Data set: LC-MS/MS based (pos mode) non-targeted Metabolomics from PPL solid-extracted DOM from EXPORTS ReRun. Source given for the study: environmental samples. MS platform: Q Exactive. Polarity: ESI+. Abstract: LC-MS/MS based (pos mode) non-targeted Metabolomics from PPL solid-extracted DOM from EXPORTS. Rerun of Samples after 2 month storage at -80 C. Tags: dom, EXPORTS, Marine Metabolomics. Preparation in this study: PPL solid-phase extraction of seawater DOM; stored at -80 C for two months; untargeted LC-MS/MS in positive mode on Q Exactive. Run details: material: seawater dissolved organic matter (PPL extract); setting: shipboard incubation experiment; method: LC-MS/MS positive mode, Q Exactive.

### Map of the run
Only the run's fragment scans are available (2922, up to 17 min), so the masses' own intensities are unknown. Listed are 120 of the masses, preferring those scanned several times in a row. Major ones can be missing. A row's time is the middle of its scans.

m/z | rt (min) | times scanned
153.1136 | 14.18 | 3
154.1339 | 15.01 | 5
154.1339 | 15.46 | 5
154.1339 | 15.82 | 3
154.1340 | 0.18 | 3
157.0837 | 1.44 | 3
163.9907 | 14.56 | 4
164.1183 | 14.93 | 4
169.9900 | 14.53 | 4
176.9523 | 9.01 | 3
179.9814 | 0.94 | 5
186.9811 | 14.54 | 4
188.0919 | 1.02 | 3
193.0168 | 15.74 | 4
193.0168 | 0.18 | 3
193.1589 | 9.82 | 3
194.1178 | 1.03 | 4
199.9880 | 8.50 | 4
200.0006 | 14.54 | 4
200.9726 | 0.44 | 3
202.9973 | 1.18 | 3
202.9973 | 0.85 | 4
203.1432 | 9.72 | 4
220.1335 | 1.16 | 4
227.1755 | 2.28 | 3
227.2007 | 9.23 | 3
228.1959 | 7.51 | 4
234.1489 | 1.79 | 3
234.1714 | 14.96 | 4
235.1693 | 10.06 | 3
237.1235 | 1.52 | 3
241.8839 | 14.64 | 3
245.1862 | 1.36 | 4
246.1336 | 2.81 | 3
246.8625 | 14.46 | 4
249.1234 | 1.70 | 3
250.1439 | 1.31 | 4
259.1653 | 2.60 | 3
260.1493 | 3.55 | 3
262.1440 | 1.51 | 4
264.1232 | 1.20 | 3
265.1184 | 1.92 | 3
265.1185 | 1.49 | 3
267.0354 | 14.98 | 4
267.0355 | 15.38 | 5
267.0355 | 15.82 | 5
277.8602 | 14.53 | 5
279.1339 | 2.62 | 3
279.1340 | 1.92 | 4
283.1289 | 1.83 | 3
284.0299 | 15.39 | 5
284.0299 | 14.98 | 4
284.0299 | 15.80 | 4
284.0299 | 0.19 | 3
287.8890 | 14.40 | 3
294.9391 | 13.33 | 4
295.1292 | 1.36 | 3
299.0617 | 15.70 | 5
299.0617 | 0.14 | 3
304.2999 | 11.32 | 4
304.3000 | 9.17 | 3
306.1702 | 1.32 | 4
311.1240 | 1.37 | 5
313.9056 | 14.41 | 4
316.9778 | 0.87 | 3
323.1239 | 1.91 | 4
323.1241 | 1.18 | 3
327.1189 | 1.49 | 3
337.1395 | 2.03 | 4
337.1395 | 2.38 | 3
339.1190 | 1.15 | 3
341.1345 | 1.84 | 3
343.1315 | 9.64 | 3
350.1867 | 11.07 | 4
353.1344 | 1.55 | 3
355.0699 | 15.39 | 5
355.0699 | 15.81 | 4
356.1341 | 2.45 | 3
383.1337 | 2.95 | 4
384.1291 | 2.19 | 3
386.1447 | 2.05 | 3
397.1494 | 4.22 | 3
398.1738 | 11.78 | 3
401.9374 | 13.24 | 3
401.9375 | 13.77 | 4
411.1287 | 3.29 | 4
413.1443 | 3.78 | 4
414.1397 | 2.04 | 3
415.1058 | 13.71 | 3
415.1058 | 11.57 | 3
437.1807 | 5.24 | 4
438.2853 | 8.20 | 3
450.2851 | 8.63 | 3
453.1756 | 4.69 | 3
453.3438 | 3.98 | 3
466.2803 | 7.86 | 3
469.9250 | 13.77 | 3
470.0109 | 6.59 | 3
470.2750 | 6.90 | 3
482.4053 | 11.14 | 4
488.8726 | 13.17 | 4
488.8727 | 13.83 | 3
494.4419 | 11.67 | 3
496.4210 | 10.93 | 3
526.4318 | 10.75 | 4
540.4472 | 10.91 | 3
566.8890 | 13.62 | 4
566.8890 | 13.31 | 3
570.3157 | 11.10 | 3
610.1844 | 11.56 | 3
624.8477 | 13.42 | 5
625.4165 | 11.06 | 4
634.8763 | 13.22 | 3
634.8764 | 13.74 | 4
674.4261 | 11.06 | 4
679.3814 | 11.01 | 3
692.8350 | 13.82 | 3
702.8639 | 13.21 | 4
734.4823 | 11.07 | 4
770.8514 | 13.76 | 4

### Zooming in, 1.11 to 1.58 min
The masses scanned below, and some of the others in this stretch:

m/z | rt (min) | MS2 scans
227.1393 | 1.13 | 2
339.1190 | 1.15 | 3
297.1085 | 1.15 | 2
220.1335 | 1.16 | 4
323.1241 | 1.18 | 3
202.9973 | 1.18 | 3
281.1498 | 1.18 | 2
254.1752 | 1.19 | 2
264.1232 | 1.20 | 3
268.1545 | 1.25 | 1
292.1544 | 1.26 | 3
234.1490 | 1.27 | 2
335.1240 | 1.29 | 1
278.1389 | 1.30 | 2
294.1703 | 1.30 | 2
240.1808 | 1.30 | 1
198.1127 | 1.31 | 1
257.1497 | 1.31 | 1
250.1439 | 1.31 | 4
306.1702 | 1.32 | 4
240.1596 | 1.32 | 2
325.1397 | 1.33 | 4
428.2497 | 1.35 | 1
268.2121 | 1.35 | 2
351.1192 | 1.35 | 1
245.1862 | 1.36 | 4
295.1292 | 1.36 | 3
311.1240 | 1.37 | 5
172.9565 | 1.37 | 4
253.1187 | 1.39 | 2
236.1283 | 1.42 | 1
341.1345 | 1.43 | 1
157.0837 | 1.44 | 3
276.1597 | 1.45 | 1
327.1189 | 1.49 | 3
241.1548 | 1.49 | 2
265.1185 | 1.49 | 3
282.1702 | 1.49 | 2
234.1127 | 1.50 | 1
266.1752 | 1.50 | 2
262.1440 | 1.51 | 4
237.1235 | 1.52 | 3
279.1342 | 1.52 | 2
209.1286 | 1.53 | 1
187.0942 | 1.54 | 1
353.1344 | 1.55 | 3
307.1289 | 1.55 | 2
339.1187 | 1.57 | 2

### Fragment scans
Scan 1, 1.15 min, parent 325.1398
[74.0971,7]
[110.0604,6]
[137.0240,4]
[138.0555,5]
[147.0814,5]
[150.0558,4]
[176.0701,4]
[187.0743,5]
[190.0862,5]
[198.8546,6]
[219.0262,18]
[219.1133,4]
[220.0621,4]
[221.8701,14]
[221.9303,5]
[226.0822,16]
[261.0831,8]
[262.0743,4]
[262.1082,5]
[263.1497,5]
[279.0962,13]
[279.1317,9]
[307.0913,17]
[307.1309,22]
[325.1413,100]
Best ion formula, uncertain: C15H21N2O6+. A better scan would help confirm this.

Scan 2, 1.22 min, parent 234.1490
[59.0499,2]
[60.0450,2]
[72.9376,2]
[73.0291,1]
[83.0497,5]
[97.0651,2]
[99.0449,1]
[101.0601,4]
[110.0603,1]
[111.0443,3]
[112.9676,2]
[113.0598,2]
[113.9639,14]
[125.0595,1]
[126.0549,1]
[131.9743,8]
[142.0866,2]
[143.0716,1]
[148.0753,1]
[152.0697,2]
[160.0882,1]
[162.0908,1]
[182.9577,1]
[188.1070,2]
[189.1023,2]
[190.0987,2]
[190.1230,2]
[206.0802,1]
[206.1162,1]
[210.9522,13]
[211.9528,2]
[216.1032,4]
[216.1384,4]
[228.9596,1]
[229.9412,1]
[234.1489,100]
Ion formula C14H20NO2+; adduct and structure open. A better scan would help confirm this.

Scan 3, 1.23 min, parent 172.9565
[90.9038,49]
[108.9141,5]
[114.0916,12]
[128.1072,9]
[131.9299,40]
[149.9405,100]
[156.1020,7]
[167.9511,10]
Reads as inorganic or metal-containing ion.

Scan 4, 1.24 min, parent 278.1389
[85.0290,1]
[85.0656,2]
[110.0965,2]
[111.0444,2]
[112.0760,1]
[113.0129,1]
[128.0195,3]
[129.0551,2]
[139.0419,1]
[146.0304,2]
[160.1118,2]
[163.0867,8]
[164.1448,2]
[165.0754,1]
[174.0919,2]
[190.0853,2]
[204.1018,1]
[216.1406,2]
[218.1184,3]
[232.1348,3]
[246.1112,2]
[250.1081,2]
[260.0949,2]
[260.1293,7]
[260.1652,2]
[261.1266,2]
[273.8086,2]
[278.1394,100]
Ion C15H20NO4+, likely [M+H]+ of C15H19NO4; structure open.
Fragment ions: 278.1394 precursor; 260.1293 C15H18NO3+ (loss of H2O); 250.1081 C13H16NO4+ (loss of C2H4); 232.1348 C14H18NO2+ (loss of CH2O2); 218.1184 C13H16NO2+ (loss of C2H4O2); 204.1018 C12H14NO2+ (loss of C3H6O2); 174.0919 C11H12NO+ (loss of C4H8O3); 164.1448 C11H18N+ (loss of C4H2O4); 160.1118 C11H14N+ (loss of C4H6O4); 129.0551 C6H9O3+ (loss of C9H11NO); 112.0760 C6H10NO+ (loss of C9H10O3); 111.0444 C6H7O2+ (loss of C9H13NO2); 110.0965 C7H12N+ (loss of C8H8O4); 85.0656 C5H9O+ (loss of C10H11NO3); 85.0290 C4H5O2+ (loss of C11H15NO2)

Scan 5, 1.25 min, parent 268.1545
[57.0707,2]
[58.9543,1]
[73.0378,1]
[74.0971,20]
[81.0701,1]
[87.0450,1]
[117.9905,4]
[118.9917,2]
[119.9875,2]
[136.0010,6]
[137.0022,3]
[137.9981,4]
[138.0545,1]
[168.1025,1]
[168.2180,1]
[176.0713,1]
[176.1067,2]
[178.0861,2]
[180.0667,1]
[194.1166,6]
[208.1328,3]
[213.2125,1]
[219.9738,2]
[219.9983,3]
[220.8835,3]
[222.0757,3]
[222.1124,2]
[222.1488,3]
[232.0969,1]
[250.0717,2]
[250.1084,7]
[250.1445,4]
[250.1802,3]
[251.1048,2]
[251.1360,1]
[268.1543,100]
Best ion formula, uncertain: C14H22NO4+.

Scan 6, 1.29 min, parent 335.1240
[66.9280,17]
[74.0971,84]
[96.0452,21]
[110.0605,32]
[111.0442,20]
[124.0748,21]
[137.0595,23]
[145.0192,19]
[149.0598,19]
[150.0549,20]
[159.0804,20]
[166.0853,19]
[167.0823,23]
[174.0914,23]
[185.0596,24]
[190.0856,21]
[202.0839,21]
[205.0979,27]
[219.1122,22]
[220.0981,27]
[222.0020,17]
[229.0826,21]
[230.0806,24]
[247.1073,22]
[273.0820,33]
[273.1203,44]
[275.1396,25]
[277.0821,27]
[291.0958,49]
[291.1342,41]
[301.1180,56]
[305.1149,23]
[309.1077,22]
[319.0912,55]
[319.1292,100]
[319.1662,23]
Best ion formula, uncertain: C16H19N2O6+. This ion alone may not settle the call.

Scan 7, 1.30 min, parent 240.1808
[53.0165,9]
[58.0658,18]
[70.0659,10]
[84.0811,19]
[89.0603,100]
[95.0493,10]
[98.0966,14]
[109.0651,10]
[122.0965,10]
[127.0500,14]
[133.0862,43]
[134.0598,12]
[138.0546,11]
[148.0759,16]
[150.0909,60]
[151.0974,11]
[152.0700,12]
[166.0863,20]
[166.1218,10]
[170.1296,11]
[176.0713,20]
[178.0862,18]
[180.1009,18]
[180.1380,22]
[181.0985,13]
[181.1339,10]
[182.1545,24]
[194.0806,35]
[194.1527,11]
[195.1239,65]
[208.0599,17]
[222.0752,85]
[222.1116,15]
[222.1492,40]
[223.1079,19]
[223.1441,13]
Best ion formula, uncertain: C10H26NO5+.

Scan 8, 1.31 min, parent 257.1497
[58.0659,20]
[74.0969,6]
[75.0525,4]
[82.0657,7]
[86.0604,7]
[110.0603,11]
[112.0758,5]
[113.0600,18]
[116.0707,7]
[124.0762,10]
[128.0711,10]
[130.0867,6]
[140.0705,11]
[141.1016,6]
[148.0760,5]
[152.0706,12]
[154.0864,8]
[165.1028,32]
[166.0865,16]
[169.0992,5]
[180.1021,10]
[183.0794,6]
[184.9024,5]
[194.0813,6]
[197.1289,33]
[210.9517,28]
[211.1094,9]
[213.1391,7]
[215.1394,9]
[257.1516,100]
Best ion formula, uncertain: C12H21N2O4+.
Fragment ions: 257.1516 precursor; 215.1394 C10H19N2O3+ (loss of C2H2O); 197.1289 C10H17N2O2+ (loss of C2H4O2); 194.0813 C10H12NO3+; 180.1021 C10H14NO2+ (loss of C2H7NO2); 166.0865 C9H12NO2+ (loss of C3H9NO2); 165.1028 C9H13N2O+ (loss of C3H8O3); 154.0864 C8H12NO2+ (loss of C4H9NO2); 152.0706 C8H10NO2+ (loss of C4H11NO2); 148.0760 C9H10NO+; 140.0705 C7H10NO2+ (loss of C5H11NO2); 130.0867 C6H12NO2+ (loss of C6H9NO2); 128.0711 C6H10NO2+ (loss of C6H11NO2); 124.0762 C7H10NO+ (loss of C5H11NO3); 116.0707 C5H10NO2+ (loss of C7H11NO2); 113.0600 C6H9O2+ (loss of C6H12N2O2); 112.0758 C6H10NO+ (loss of C6H11NO3); 110.0603 C6H8NO+ (loss of C6H13NO3); 86.0604 C4H8NO+ (loss of C8H13NO3); 82.0657 C5H8N+ (loss of C7H13NO4); 74.0969 C4H12N+ (loss of C8H9NO4); 58.0659 C3H8N+ (loss of C9H13NO4)

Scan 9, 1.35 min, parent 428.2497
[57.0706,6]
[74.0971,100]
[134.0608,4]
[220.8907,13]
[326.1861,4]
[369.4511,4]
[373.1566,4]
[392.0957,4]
By mass alone: 74.0971 C4H12N+. Candidate ion formulas, none certain: C18H38NO10+ 0.36. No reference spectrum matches.

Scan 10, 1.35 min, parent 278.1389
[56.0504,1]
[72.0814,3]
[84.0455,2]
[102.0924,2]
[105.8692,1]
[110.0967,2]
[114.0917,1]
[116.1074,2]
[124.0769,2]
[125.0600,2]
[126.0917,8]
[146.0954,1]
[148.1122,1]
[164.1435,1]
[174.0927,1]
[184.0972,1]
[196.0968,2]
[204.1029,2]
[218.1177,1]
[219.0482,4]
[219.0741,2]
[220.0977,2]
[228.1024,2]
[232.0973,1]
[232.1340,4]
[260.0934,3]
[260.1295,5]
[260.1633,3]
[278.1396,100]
Ion formula C15H20NO4+; adduct and structure open.
Fragment ions: 278.1396 precursor; 260.1295 C15H18NO3+ (loss of H2O); 232.1340 C14H18NO2+ (loss of CH2O2); 232.0973 C13H14NO3+ (loss of C2H6O); 228.1024 C14H14NO2+; 220.0977 C12H14NO3+ (loss of C3H6O); 218.1177 C13H16NO2+ (loss of C2H4O2); 204.1029 C12H14NO2+ (loss of C3H6O2); 196.0968 C10H14NO3+ (loss of C5H6O); 184.0972 C9H14NO3+ (loss of C6H6O); 174.0927 C11H12NO+ (loss of C4H8O3); 164.1435 C11H18N+ (loss of C4H2O4); 148.1122 C10H14N+ (loss of C5H6O4); 126.0917 C7H12NO+ (loss of C8H8O3); 125.0600 C7H9O2+ (loss of C8H11NO2); 124.0769 C7H10NO+ (loss of C8H10O3); 116.1074 C6H14NO+ (loss of C9H6O3); 114.0917 C6H12NO+ (loss of C9H8O3); 110.0967 C7H12N+ (loss of C8H8O4); 102.0924 C5H12NO+ (loss of C10H8O3); 84.0455 C4H6NO+ (loss of C11H14O3); 72.0814 C4H10N+; 56.0504 C3H6N+

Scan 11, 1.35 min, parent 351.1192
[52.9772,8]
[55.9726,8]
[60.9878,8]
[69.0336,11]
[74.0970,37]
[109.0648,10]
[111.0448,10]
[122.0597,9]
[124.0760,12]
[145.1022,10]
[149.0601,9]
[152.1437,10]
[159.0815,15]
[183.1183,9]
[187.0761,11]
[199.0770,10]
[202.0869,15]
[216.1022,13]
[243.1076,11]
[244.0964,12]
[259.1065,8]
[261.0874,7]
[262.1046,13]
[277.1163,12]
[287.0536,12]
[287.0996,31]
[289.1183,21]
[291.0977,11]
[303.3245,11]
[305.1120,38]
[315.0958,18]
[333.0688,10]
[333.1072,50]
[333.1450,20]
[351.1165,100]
Mass differences fit C2H4O2 to 291.0977. By mass alone: 124.0760 C7H10NO+, 111.0448 C6H7O2+, 109.0648 C7H9O+, 74.0970 C4H12N+, 69.0336 C4H5O+. Formula: undetermined. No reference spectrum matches.

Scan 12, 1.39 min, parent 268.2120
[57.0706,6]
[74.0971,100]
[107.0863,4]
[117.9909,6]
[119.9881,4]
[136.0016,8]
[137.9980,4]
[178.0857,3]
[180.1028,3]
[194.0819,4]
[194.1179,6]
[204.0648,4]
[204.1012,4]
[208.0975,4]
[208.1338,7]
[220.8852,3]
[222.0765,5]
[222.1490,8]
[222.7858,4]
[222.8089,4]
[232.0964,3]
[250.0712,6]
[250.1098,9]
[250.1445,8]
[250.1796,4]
Best ion formula, uncertain: C12H30NO5+. This spectrum alone may not be enough to confirm it.
Fragment ions: 57.0706 C4H9+

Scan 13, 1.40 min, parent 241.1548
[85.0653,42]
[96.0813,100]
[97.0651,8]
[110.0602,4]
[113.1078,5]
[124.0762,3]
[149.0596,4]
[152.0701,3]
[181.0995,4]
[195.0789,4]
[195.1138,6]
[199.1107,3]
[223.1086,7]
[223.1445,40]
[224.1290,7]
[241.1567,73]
Ion formula C12H21N2O3+; adduct and structure open.
Fragment ions: 241.1567 precursor; 224.1290 C12H18NO3+ (loss of NH3); 223.1445 C12H19N2O2+ (loss of H2O); 195.1138 C10H15N2O2+ (loss of C2H6O); 113.1078 C6H13N2+ (loss of C6H8O3); 110.0602 C6H8NO+ (loss of C6H13NO2); 97.0651 C6H9O+ (loss of C6H12N2O2); 96.0813 C6H10N+ (loss of C6H11NO3); 85.0653 C5H9O+ (loss of C7H12N2O2)

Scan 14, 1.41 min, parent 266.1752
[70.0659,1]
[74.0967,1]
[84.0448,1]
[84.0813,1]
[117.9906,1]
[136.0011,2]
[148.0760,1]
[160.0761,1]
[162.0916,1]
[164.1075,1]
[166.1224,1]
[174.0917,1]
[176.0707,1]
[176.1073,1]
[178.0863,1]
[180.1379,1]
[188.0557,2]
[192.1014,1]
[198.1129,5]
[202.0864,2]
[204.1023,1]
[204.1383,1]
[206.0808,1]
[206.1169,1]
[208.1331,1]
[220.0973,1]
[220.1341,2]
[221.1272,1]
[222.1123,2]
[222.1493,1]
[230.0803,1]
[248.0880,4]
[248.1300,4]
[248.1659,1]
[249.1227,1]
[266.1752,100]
Best ion formula, uncertain: C15H24NO3+.

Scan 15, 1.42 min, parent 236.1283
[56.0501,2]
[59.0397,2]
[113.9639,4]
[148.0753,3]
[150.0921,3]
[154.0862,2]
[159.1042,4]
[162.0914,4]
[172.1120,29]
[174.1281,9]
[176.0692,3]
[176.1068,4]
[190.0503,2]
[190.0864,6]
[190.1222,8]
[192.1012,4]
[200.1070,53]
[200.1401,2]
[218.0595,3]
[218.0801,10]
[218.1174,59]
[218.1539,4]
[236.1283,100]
Ion C13H18NO3+, likely [M+H]+ of C13H17NO3; structure open.
Fragment ions: 236.1283 precursor; 218.1174 C13H16NO2+ (loss of H2O); 200.1070 C13H14NO+ (loss of 2 H2O); 190.0864 C11H12NO2+ (loss of C2H6O); 176.1068 C11H14NO+ (loss of C2H4O2); 174.1281 C12H16N+ (loss of CH2O3); 172.1120 C12H14N+ (loss of CH2O2 + H2O); 162.0914 C10H12NO+ (loss of C3H6O2); 154.0862 C8H12NO2+ (loss of C5H6O); 150.0921 C9H12NO+ (loss of C4H6O2); 148.0753 C9H10NO+ (loss of C4H8O2)
Chance of each structure for C13H17NO3 [M+H]+: Virosine B, O=C1C=C2CC3C(O)CC2(O1)C1CCCCN31 (8%); O=C1C=C2CC(O)C3CC2(O1)C1CCCCN31 (4%); something else (88%)

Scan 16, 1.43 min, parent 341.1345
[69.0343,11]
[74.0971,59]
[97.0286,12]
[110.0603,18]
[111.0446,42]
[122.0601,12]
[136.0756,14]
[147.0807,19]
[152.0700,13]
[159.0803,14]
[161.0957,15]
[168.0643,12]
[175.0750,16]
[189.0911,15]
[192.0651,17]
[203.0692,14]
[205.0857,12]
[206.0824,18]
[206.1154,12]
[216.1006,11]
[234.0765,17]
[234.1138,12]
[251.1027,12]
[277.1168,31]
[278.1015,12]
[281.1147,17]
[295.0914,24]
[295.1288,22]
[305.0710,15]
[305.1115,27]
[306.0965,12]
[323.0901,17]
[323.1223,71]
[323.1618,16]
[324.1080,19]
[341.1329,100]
Mass differences fit NH3 to 324.1080, CH2O2 to 295.1288, C2H4O2 to 281.1147. By mass alone: 122.0601 C7H8NO+, 111.0446 C6H7O2+, 110.0603 C6H8NO+, 97.0286 C5H5O2+. Formula: undetermined. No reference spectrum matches.

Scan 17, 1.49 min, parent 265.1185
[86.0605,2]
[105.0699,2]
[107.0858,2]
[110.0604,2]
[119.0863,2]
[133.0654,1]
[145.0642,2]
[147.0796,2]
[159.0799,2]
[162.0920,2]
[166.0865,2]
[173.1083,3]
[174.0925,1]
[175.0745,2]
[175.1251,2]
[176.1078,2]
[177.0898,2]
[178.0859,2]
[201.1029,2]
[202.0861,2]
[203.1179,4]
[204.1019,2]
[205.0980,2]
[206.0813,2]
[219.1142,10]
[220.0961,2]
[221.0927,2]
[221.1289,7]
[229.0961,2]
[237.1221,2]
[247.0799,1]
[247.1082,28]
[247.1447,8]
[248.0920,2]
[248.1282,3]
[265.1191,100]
Ion formula C13H17N2O4+; adduct and structure open.
Fragment ions: 265.1191 precursor; 248.0920 C13H14NO4+ (loss of NH3); 247.1082 C13H15N2O3+ (loss of H2O); 221.1289 C12H17N2O2+ (loss of CO2); 221.0927 C11H13N2O3+ (loss of C2H4O); 219.1142 C12H15N2O2+ (loss of CH2O2); 206.0813 C11H12NO3+ (loss of C2H5NO); 205.0980 C11H13N2O2+ (loss of C2H4O2); 204.1019 C12H14NO2+ (loss of CH3NO2); 203.1179 C12H15N2O+ (loss of CH2O3); 202.0861 C12H12NO2+ (loss of CH5NO2); 201.1029 C12H13N2O+ (loss of CH2O2 + H2O); 178.0859 C10H12NO2+ (loss of C3H5NO2); 176.1078 C11H14NO+ (loss of C2H3NO3); 174.0925 C11H12NO+ (loss of C2H5NO3); 173.1083 C11H13N2+ (loss of C2H4O4); 166.0865 C9H12NO2+ (loss of C4H5NO2); 162.0920 C10H12NO+ (loss of C3H5NO3); 133.0654 C9H9O+ (loss of C4H8N2O3); 119.0863 C9H11+ (loss of C4H6N2O4); 110.0604 C6H8NO+ (loss of C7H9NO3); 107.0858 C8H11+ (loss of C5H6N2O4); 105.0699 C8H9+ (loss of C5H8N2O4); 86.0605 C4H8NO+ (loss of C9H9NO3)

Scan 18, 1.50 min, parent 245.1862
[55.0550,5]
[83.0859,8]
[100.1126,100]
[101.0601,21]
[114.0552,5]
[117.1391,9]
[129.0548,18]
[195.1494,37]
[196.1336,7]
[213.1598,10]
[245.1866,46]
Ion C12H25N2O3+, likely [M+H]+ of C12H24N2O3; structure open.
Fragment ions: 245.1866 precursor; 213.1598 C11H21N2O2+ (loss of CH4O); 196.1336 C11H18NO2+; 195.1494 C11H19N2O+; 129.0548 C6H9O3+ (loss of C6H16N2); 117.1391 C6H17N2+ (loss of C6H8O3); 114.0552 C5H8NO2+ (loss of C7H17NO); 101.0601 C5H9O2+ (loss of C7H16N2O); 100.1126 C6H14N+ (loss of C6H11NO3); 83.0859 C6H11+ (loss of C6H14N2O3); 55.0550 C4H7+ (loss of C8H18N2O3)
Chance of each structure for C12H24N2O3 [M+H]+: 6-(6-aminohexylamino)-6-oxohexanoic acid, NCCCCCCNC(=O)CCCCC(=O)O (in silico) (13%); COC(=O)CCCC(=O)NCCCCCCN (in silico) (4%); something else (83%)

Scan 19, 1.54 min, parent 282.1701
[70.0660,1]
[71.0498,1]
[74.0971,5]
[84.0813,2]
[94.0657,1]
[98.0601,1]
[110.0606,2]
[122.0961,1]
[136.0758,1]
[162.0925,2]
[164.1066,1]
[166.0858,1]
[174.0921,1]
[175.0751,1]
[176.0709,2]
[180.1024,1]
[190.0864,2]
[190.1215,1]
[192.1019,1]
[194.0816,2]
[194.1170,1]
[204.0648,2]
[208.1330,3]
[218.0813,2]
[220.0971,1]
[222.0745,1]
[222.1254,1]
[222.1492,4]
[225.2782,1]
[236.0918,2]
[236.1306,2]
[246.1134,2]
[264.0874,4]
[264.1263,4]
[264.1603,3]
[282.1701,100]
Ion formula C15H24NO4+; adduct and structure open.
Fragment ions: 282.1701 precursor; 264.1603 C15H22NO3+ (loss of H2O); 222.1492 C13H20NO2+ (loss of C2H4O2); 222.1254 C13H18O3+•; 220.0971 C12H14NO3+; 208.1330 C12H18NO2+ (loss of C3H6O2); 194.0816 C10H12NO3+ (loss of C5H12O); 192.1019 C11H14NO2+ (loss of C4H10O2); 180.1024 C10H14NO2+ (loss of C5H10O2); 166.0858 C9H12NO2+ (loss of C6H12O2); 164.1066 C10H14NO+ (loss of C5H10O3); 162.0925 C10H12NO+ (loss of C5H12O3); 136.0758 C8H10NO+ (loss of C7H14O3); 122.0961 C8H12N+ (loss of C7H12O4); 110.0606 C6H8NO+ (loss of C9H16O3); 98.0601 C5H8NO+ (loss of C10H16O3); 94.0657 C6H8N+ (loss of C9H16O4); 84.0813 C5H10N+ (loss of C10H14O4); 74.0971 C4H12N+; 71.0498 C4H7O+; 70.0660 C4H8N+
Chance of each structure for C15H23NO4 [M+H]+: ethyl 4-[bis(2-hydroxypropyl)amino]benzoate, CCOC(=O)c1ccc(N(CC(C)O)CC(C)O)cc1 (24%); 11-azaartemisinin, CC1CCC2C(C)C(O)=NC3OC4(C)CCC1C32OO4 (5%); CCCC(=O)C1=C(O)C(C(=O)OC)C(C)(C)CC1=NC (4%); something else (67%)

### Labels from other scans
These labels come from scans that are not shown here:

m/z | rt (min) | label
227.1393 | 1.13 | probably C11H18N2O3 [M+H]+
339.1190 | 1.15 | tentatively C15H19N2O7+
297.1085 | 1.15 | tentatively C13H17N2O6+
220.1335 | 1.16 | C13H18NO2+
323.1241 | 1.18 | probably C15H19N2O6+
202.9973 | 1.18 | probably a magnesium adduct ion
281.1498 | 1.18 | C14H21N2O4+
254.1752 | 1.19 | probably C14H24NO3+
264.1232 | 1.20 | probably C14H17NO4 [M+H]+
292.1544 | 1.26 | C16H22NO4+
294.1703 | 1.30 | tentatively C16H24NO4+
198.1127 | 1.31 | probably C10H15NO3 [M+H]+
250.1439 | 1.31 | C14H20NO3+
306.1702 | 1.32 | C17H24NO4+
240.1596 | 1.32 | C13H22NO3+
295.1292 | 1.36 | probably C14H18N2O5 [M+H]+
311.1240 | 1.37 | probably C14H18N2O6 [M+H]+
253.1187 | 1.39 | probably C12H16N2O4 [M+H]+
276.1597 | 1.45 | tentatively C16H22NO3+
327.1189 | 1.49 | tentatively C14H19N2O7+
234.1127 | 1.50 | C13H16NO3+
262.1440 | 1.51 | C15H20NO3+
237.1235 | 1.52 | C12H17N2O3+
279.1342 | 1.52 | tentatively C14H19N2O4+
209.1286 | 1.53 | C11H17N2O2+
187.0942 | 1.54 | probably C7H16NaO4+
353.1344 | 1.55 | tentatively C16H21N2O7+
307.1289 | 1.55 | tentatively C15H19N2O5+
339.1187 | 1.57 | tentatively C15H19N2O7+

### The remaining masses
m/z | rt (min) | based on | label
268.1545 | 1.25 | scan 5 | tentatively C14H22NO4+
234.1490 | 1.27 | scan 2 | probably C14H20NO2+
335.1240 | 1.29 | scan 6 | tentatively C16H19N2O6+
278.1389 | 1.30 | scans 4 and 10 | probably C15H19NO4 [M+H]+
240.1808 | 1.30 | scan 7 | tentatively C10H26NO5+, in a PEG-type series, so probably a contaminant
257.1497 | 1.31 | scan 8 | tentatively C12H21N2O4+
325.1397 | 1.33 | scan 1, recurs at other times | tentatively C15H21N2O6+ (perhaps background, or a peak's tail)
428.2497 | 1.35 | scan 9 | unlabelled
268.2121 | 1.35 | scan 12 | tentatively C12H30NO5+
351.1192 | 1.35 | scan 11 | unlabelled
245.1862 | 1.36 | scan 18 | probably C12H24N2O3 [M+H]+
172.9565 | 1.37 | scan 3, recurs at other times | probably an inorganic or metal-containing ion (perhaps background, or a peak's tail)
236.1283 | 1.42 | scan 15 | probably C13H17NO3 [M+H]+
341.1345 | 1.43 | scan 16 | unlabelled
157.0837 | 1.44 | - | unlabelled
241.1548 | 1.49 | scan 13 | C12H21N2O3+
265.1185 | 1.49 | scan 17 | C13H17N2O4+
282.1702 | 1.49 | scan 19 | C15H24NO4+
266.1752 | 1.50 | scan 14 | tentatively C15H24NO3+